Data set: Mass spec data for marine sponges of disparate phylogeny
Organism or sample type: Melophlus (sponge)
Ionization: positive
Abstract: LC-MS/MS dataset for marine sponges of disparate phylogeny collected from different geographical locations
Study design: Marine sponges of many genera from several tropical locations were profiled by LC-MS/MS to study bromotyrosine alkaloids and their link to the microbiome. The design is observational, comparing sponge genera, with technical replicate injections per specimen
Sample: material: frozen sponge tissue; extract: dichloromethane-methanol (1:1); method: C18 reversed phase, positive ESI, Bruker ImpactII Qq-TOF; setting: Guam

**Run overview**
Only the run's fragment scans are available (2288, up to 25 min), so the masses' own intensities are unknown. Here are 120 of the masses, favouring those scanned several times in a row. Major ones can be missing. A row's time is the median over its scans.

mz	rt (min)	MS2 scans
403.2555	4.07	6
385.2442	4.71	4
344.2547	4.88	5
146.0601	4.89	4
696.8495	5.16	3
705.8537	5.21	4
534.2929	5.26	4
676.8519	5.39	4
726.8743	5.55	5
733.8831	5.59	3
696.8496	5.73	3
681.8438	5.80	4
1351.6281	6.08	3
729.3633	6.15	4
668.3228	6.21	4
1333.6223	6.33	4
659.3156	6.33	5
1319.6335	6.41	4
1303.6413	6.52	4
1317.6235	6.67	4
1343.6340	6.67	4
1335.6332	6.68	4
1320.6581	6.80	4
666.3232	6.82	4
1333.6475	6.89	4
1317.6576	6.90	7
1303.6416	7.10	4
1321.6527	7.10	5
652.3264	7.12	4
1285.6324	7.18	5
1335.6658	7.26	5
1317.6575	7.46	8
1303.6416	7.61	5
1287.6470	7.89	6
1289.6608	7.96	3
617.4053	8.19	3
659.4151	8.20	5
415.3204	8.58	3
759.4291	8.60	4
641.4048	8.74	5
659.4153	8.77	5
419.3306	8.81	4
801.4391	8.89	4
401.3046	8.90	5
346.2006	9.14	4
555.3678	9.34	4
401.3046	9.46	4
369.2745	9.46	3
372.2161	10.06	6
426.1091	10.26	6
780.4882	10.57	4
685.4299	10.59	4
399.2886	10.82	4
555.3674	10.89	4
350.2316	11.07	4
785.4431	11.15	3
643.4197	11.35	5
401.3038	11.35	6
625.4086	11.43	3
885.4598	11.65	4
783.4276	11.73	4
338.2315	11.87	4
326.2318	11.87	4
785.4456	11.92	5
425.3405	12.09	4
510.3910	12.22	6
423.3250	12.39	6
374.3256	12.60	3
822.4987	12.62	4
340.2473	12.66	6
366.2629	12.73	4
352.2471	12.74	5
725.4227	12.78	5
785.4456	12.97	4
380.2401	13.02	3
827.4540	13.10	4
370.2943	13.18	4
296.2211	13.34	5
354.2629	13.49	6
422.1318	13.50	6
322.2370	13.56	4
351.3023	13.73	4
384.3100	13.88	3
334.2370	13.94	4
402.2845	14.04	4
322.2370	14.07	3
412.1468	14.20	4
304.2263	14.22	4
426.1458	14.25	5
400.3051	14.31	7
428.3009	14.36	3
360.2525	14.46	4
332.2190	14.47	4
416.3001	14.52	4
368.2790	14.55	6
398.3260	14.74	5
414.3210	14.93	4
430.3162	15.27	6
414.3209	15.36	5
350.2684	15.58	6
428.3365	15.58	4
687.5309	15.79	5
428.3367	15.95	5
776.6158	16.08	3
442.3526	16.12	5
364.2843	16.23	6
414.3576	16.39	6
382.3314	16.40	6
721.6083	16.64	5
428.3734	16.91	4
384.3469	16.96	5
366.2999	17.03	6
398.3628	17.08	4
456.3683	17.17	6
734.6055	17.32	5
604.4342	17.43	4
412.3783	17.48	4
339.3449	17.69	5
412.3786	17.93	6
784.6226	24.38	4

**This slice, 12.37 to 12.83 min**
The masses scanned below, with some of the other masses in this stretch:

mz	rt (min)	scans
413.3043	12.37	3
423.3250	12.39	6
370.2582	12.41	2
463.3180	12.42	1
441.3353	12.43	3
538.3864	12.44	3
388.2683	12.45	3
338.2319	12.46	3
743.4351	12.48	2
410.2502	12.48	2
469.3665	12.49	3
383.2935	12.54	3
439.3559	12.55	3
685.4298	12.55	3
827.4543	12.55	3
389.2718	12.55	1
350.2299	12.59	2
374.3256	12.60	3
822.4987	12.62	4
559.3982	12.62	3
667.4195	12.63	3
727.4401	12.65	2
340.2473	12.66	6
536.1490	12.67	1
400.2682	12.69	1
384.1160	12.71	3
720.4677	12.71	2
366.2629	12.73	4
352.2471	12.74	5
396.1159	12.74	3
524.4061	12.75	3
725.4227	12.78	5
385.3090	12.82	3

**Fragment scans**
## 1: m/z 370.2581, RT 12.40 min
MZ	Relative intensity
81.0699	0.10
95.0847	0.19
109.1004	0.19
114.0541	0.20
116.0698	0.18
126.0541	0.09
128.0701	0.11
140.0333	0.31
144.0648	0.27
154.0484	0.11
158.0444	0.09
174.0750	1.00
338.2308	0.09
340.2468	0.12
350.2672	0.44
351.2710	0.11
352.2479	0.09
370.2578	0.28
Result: Best ion formula, uncertain: C20H36NO5+.

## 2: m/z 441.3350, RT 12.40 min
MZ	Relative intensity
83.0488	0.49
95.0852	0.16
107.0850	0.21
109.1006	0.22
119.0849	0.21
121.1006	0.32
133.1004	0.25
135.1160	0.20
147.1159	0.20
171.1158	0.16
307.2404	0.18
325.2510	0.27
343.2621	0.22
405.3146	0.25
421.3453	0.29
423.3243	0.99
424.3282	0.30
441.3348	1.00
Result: Likely formula C29H44O3 ([M+H]+, ion C29H45O3+).
Peak assignments: 441.3348: precursor; 423.3243: C29H43O2+; 405.3146: C29H41O+; 343.2621: C23H35O2+; 325.2510: C23H33O+; 307.2404: C23H31+; 171.1158: C13H15+; 147.1159: C11H15+; 135.1160: C10H15+; 133.1004: C10H13+; 121.1006: C9H13+; 119.0849: C9H11+; 109.1006: C8H13+; 107.0850: C8H11+; 95.0852: C7H11+; 83.0488: C5H7O+

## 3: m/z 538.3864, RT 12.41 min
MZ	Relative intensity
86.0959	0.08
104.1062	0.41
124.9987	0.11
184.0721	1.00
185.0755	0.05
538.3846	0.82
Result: Level 3: LPC 19:0 | C27H56NO7P | [M+H]+. The spectrum gives chain length, not branching or attachment site.
Peak assignments: 538.3846: precursor; 104.1062: C5H14NO+; 86.0959: C5H12N+

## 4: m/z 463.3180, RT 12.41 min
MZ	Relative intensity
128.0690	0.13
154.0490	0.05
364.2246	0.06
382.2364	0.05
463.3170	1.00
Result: Comes out with scan 2, and together they fit one molecule, C29H44O3, as [M+H]+ there and [M+Na]+ here. So this ion is probably C29H44NaO3+.

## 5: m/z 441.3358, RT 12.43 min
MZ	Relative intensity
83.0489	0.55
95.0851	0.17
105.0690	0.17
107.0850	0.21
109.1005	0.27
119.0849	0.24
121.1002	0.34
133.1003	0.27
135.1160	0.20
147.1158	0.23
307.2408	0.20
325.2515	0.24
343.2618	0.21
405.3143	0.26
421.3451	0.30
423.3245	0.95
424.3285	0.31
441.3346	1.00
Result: Likely formula C29H44O3 ([M+H]+, ion C29H45O3+).
Peak assignments: 441.3346: precursor; 423.3245: C29H43O2+; 405.3143: C29H41O+; 343.2618: C23H35O2+; 325.2515: C23H33O+; 307.2408: C23H31+; 135.1160: C10H15+; 133.1003: C10H13+; 121.1002: C9H13+; 119.0849: C9H11+; 109.1005: C8H13+; 107.0850: C8H11+; 105.0690: C8H9+; 95.0851: C7H11+; 83.0489: C5H7O+

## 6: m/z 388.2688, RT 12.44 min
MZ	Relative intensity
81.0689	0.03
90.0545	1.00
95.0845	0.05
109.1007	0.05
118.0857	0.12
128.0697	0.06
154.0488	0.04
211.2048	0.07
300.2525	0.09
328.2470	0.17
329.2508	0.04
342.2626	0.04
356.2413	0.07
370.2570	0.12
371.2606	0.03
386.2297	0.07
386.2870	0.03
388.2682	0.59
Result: Likely formula C20H37NO6 ([M+H]+, ion C20H38NO6+).
Peak assignments: 388.2682: precursor; 370.2570: C20H36NO5+; 356.2413: C19H34NO5+; 342.2626: C19H36NO4+; 328.2470: C18H34NO4+; 300.2525: C17H34NO3+; 211.2048: C14H27O+; 154.0488: C7H8NO3+; 128.0697: C6H10NO2+; 118.0857: C5H12NO2+; 109.1007: C8H13+; 95.0845: C7H11+; 90.0545: C3H8NO2+

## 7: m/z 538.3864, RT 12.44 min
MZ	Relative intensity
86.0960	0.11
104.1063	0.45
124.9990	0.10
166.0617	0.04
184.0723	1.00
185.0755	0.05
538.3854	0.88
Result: LPC 19:0, C27H56NO7P, [M+H]+; lysophosphatidylcholine by its class-specific fragments. The spectrum gives chain length, not branching or attachment site.
Peak assignments: 538.3854: precursor; 184.0723: C5H15NO4P+; 124.9990: C2H6O4P+; 104.1063: C5H14NO+; 86.0960: C5H12N+

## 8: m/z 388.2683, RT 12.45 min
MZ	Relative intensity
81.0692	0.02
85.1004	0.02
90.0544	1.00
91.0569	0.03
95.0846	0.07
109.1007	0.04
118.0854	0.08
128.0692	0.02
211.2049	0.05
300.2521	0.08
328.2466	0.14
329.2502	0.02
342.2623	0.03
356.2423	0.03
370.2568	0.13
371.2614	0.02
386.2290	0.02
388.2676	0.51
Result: Likely formula C20H37NO6 ([M+H]+, ion C20H38NO6+).
Peak assignments: 388.2676: precursor; 370.2568: C20H36NO5+; 328.2466: C18H34NO4+; 300.2521: C17H34NO3+; 211.2049: C14H27O+; 118.0854: C5H12NO2+; 95.0846: C7H11+; 90.0544: C3H8NO2+

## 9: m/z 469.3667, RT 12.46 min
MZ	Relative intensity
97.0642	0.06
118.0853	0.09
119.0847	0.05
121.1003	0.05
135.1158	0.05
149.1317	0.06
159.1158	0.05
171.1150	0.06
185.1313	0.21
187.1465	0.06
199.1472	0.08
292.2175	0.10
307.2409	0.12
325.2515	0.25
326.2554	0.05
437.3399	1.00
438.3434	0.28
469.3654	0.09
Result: Best ion formula, uncertain: C31H49O3+.
Peak assignments: 469.3654: precursor; 437.3399: C30H45O2+; 325.2515: C23H33O+; 307.2409: C23H31+; 199.1472: C15H19+; 185.1313: C14H17+; 149.1317: C11H17+; 135.1158: C10H15+; 121.1003: C9H13+; 119.0847: C9H11+; 97.0642: C6H9O+

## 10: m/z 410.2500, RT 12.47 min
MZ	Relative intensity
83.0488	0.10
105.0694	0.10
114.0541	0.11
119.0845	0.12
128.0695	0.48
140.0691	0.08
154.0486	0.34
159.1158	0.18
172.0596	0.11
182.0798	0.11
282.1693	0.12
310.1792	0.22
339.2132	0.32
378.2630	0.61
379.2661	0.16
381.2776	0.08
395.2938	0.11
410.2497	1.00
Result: Appears at about the same time as scan 6, and the two masses fit one molecule, C20H37NO6, as [M+H]+ there and [M+Na]+ here. So this ion is probably C20H37NNaO6+.

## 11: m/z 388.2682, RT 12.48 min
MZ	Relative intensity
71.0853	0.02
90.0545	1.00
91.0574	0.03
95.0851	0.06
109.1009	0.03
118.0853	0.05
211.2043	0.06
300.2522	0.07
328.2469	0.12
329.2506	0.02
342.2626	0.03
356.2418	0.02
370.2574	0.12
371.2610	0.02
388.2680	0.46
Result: Likely formula C20H37NO6 ([M+H]+, ion C20H38NO6+).
Peak assignments: 388.2680: precursor; 370.2574: C20H36NO5+; 328.2469: C18H34NO4+; 300.2522: C17H34NO3+; 211.2043: C14H27O+; 118.0853: C5H12NO2+; 95.0851: C7H11+; 90.0545: C3H8NO2+

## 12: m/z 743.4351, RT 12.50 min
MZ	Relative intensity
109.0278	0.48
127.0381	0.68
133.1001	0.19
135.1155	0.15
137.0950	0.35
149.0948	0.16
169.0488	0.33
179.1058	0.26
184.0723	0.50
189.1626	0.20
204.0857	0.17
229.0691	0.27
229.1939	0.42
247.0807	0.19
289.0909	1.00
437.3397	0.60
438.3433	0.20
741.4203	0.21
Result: No annotation.

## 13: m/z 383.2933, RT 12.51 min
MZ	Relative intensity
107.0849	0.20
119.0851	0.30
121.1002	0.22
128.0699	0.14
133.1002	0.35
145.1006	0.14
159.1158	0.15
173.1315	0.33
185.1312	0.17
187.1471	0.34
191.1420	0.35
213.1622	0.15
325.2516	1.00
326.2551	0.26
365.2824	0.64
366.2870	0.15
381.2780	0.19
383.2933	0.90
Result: Composition C26H39O2+; not identified further. Likely class: Steroids and steroid derivatives.
Peak assignments: 383.2933: precursor; 365.2824: C26H37O+; 325.2516: C23H33O+; 191.1420: C13H19O+; 187.1471: C14H19+; 173.1315: C13H17+; 159.1158: C12H15+; 145.1006: C11H13+; 133.1002: C10H13+; 121.1002: C9H13+; 119.0851: C9H11+; 107.0849: C8H11+

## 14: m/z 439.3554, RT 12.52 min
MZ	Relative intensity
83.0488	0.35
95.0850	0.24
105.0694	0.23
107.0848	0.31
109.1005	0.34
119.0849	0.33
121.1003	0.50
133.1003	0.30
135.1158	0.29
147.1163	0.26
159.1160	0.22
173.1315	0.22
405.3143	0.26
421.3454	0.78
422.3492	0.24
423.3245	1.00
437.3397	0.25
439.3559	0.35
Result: Composition C30H47O2+; not identified further.
Peak assignments: 439.3559: precursor; 423.3245: C29H43O2+; 421.3454: C30H45O+; 405.3143: C29H41O+; 173.1315: C13H17+; 159.1160: C12H15+; 147.1163: C11H15+; 135.1158: C10H15+; 133.1003: C10H13+; 121.1003: C9H13+; 119.0849: C9H11+; 109.1005: C8H13+; 107.0848: C8H11+; 105.0694: C8H9+; 95.0850: C7H11+; 83.0488: C5H7O+

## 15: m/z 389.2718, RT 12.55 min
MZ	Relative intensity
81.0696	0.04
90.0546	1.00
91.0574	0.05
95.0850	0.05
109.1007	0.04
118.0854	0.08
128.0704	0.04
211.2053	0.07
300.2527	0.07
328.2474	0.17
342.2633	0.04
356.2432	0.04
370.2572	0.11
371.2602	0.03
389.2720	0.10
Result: Fragments with one fitting formula: 118.0854 C5H12NO2+, 90.0546 C3H8NO2+.

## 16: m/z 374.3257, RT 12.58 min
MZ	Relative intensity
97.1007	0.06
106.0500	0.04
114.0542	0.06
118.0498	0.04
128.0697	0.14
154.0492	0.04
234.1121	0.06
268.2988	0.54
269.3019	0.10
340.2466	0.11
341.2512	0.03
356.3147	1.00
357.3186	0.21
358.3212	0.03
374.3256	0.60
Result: Likely formula C21H43NO4 ([M+H]+, ion C21H44NO4+).
Peak assignments: 374.3256: precursor; 356.3147: C21H42NO3+; 268.2988: C18H38N+; 128.0697: C6H10NO2+; 118.0498: C4H8NO3+; 114.0542: C5H8NO2+; 97.1007: C7H13+

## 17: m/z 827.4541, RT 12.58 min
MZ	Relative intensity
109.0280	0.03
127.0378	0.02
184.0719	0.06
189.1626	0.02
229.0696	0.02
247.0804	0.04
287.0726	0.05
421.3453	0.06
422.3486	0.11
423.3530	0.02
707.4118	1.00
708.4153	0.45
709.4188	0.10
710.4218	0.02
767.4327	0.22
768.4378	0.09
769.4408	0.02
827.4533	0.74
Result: Likely formula C44H68O13 ([M+Na]+, ion C44H68NaO13+). Likely class: Prenol lipids.
Peak assignments: 827.4533: precursor; 767.4327: C42H64NaO11+; 287.0726: C10H16NaO8+

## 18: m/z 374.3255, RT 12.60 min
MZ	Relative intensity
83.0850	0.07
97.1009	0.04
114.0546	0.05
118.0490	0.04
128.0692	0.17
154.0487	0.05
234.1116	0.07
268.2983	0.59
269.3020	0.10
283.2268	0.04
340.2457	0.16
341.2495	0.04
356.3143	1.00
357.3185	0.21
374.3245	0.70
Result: Likely formula C21H43NO4 ([M+H]+, ion C21H44NO4+).
Peak assignments: 374.3245: precursor; 356.3143: C21H42NO3+; 268.2983: C18H38N+; 118.0490: C4H8NO3+; 114.0546: C5H8NO2+; 97.1009: C7H13+; 83.0850: C6H11+

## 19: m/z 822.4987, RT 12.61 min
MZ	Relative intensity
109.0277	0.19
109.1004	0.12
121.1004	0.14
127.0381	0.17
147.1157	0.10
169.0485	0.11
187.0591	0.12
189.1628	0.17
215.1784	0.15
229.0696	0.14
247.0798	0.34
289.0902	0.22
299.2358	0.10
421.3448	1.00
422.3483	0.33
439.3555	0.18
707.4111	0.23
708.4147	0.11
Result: Appears at about the same time as scan 17, and the two masses fit one molecule, C44H68O13, as [M+Na]+ there and [M+NH4]+ here. That would make the ion C44H72NO13+.
Peak assignments: 707.4111: C42H59O9+; 439.3555: C30H47O2+; 421.3448: C30H45O+; 299.2358: C21H31O+; 289.0902: C12H17O8+; 247.0798: C10H15O7+; 229.0696: C10H13O6+; 215.1784: C16H23+; 189.1628: C14H21+; 187.0591: C8H11O5+; 169.0485: C8H9O4+; 127.0381: C6H7O3+; 121.1004: C9H13+; 109.1004: C8H13+; 109.0277: C6H5O2+

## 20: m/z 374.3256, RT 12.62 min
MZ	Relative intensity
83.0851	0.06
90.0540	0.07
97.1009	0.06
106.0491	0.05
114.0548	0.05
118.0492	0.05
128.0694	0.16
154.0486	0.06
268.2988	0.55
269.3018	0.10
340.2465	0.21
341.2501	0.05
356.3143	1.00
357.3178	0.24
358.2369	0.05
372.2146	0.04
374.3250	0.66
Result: Likely formula C21H43NO4 ([M+H]+, ion C21H44NO4+).
Peak assignments: 374.3250: precursor; 356.3143: C21H42NO3+; 268.2988: C18H38N+; 118.0492: C4H8NO3+; 114.0548: C5H8NO2+; 106.0491: C3H8NO3+; 97.1009: C7H13+; 90.0540: C3H8NO2+; 83.0851: C6H11+

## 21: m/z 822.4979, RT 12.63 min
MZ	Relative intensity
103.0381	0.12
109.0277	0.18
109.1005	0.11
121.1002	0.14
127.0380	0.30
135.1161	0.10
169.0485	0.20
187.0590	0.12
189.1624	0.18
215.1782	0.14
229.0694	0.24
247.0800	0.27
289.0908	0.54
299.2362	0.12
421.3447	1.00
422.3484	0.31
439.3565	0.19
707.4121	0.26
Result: Elutes with scan 17, and together they fit one molecule, C44H68O13, as [M+Na]+ there and [M+NH4]+ here. That would make the ion C44H72NO13+.
Peak assignments: 707.4121: C42H59O9+; 439.3565: C30H47O2+; 421.3447: C30H45O+; 299.2362: C21H31O+; 289.0908: C12H17O8+; 247.0800: C10H15O7+; 229.0694: C10H13O6+; 215.1782: C16H23+; 187.0590: C8H11O5+; 169.0485: C8H9O4+; 135.1161: C10H15+; 127.0380: C6H7O3+; 121.1002: C9H13+; 109.1005: C8H13+; 109.0277: C6H5O2+; 103.0381: C4H7O3+

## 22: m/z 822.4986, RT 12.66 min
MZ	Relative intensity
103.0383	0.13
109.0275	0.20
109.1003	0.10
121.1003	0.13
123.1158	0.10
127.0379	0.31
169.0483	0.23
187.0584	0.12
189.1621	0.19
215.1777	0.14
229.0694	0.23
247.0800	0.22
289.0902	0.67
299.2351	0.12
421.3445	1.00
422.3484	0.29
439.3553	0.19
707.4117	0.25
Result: Comes out with scan 17, and the two masses fit one molecule, C44H68O13, as [M+Na]+ there and [M+NH4]+ here. The ion is then C44H72NO13+.
Peak assignments: 707.4117: C42H59O9+; 439.3553: C30H47O2+; 421.3445: C30H45O+; 299.2351: C21H31O+; 289.0902: C12H17O8+; 247.0800: C10H15O7+; 229.0694: C10H13O6+; 123.1158: C9H15+; 121.1003: C9H13+; 109.1003: C8H13+; 109.0275: C6H5O2+; 103.0383: C4H7O3+

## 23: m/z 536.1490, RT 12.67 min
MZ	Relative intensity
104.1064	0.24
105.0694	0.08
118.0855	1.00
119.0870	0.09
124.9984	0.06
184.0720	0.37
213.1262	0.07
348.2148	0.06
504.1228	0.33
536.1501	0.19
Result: Precursor loses CH4O to 504.1228. Fragments with one fitting formula: 118.0855 C5H12NO2+, 105.0694 C8H9+, 104.1064 C5H14NO+. Commonly read as 104.1064 (choline), though other structures fit.

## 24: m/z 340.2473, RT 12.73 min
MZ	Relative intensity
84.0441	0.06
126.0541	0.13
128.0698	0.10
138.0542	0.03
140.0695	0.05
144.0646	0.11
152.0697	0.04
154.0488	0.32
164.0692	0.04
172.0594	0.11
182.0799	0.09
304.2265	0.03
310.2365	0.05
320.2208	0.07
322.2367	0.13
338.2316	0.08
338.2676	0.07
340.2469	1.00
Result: Likely formula C19H33NO4 ([M+H]+, ion C19H34NO4+).
Peak assignments: 340.2469: precursor; 322.2367: C19H32NO3+; 310.2365: C18H32NO3+; 304.2265: C19H30NO2+; 172.0594: C7H10NO4+; 154.0488: C7H8NO3+; 152.0697: C8H10NO2+; 144.0646: C6H10NO3+; 138.0542: C7H8NO2+; 128.0698: C6H10NO2+; 126.0541: C6H8NO2+; 84.0441: C4H6NO+

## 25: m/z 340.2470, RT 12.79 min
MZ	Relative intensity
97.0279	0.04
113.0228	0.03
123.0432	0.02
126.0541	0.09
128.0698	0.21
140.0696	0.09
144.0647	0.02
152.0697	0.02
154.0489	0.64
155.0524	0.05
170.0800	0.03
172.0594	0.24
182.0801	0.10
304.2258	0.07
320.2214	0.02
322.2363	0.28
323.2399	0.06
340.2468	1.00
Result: Likely formula C19H33NO4 ([M+H]+, ion C19H34NO4+).
Peak assignments: 340.2468: precursor; 322.2363: C19H32NO3+; 304.2258: C19H30NO2+; 182.0801: C9H12NO3+; 172.0594: C7H10NO4+; 154.0489: C7H8NO3+; 140.0696: C7H10NO2+; 128.0698: C6H10NO2+; 126.0541: C6H8NO2+; 97.0279: C5H5O2+

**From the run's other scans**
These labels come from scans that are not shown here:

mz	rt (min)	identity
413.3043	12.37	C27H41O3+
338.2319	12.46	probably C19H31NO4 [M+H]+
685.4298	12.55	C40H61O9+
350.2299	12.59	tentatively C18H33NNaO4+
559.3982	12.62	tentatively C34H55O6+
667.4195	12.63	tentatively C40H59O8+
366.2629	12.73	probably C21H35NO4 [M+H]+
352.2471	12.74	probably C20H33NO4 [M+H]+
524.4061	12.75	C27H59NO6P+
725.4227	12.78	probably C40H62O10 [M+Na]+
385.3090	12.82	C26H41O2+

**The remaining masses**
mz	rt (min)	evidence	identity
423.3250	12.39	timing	probably [M+H-H2O]+ of the molecule that gives 441.3353 (C29H44O3)
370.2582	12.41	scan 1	tentatively C20H36NO5+
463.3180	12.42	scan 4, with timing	probably [M+Na]+ of the molecule that gives 441.3353 (C29H44O3)
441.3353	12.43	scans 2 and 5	probably C29H44O3 [M+H]+
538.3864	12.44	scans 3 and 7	LPC 19:0, C27H56NO7P [M+H]+
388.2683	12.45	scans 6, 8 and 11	probably C20H37NO6 [M+H]+
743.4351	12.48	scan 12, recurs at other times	not assigned (perhaps background, or a peak's tail)
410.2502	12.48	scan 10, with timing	probably [M+Na]+ of the molecule that gives 388.2683 (C20H37NO6)
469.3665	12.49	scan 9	tentatively C31H49O3+
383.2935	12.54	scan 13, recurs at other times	C26H39O2+ (perhaps background, or a peak's tail)
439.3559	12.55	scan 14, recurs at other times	C30H47O2+ (perhaps background, or a peak's tail)
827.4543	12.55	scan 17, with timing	probably [M+Na]+ of the molecule that gives 822.4987 (C44H68O13)
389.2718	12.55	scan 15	not assigned
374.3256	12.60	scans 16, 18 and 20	probably C21H43NO4 [M+H]+
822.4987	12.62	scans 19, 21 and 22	probably C44H68O13 [M+NH4]+
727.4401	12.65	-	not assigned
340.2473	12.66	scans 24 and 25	probably C19H33NO4 [M+H]+
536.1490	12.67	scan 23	not assigned
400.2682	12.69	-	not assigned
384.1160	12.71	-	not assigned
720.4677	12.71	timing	probably [M+NH4]+ of the molecule that gives 725.4227 (C40H62O10)
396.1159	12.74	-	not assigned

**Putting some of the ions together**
- At 12.43 min, 3 masses probably come from one molecule, C29H44O3: 441.3353 [M+H]+, 463.3180 [M+Na]+ and 423.3250 [M+H-H2O]+.
- At 12.45 min, 2 masses probably come from one molecule, C20H37NO6: 388.2683 [M+H]+ and 410.2502 [M+Na]+.
- At 12.62 min, 2 masses probably come from one molecule, C44H68O13: 822.4987 [M+NH4]+ and 827.4543 [M+Na]+.
- At 12.78 min, 2 masses probably come from one molecule, C40H62O10: 725.4227 [M+Na]+ and 720.4677 [M+NH4]+.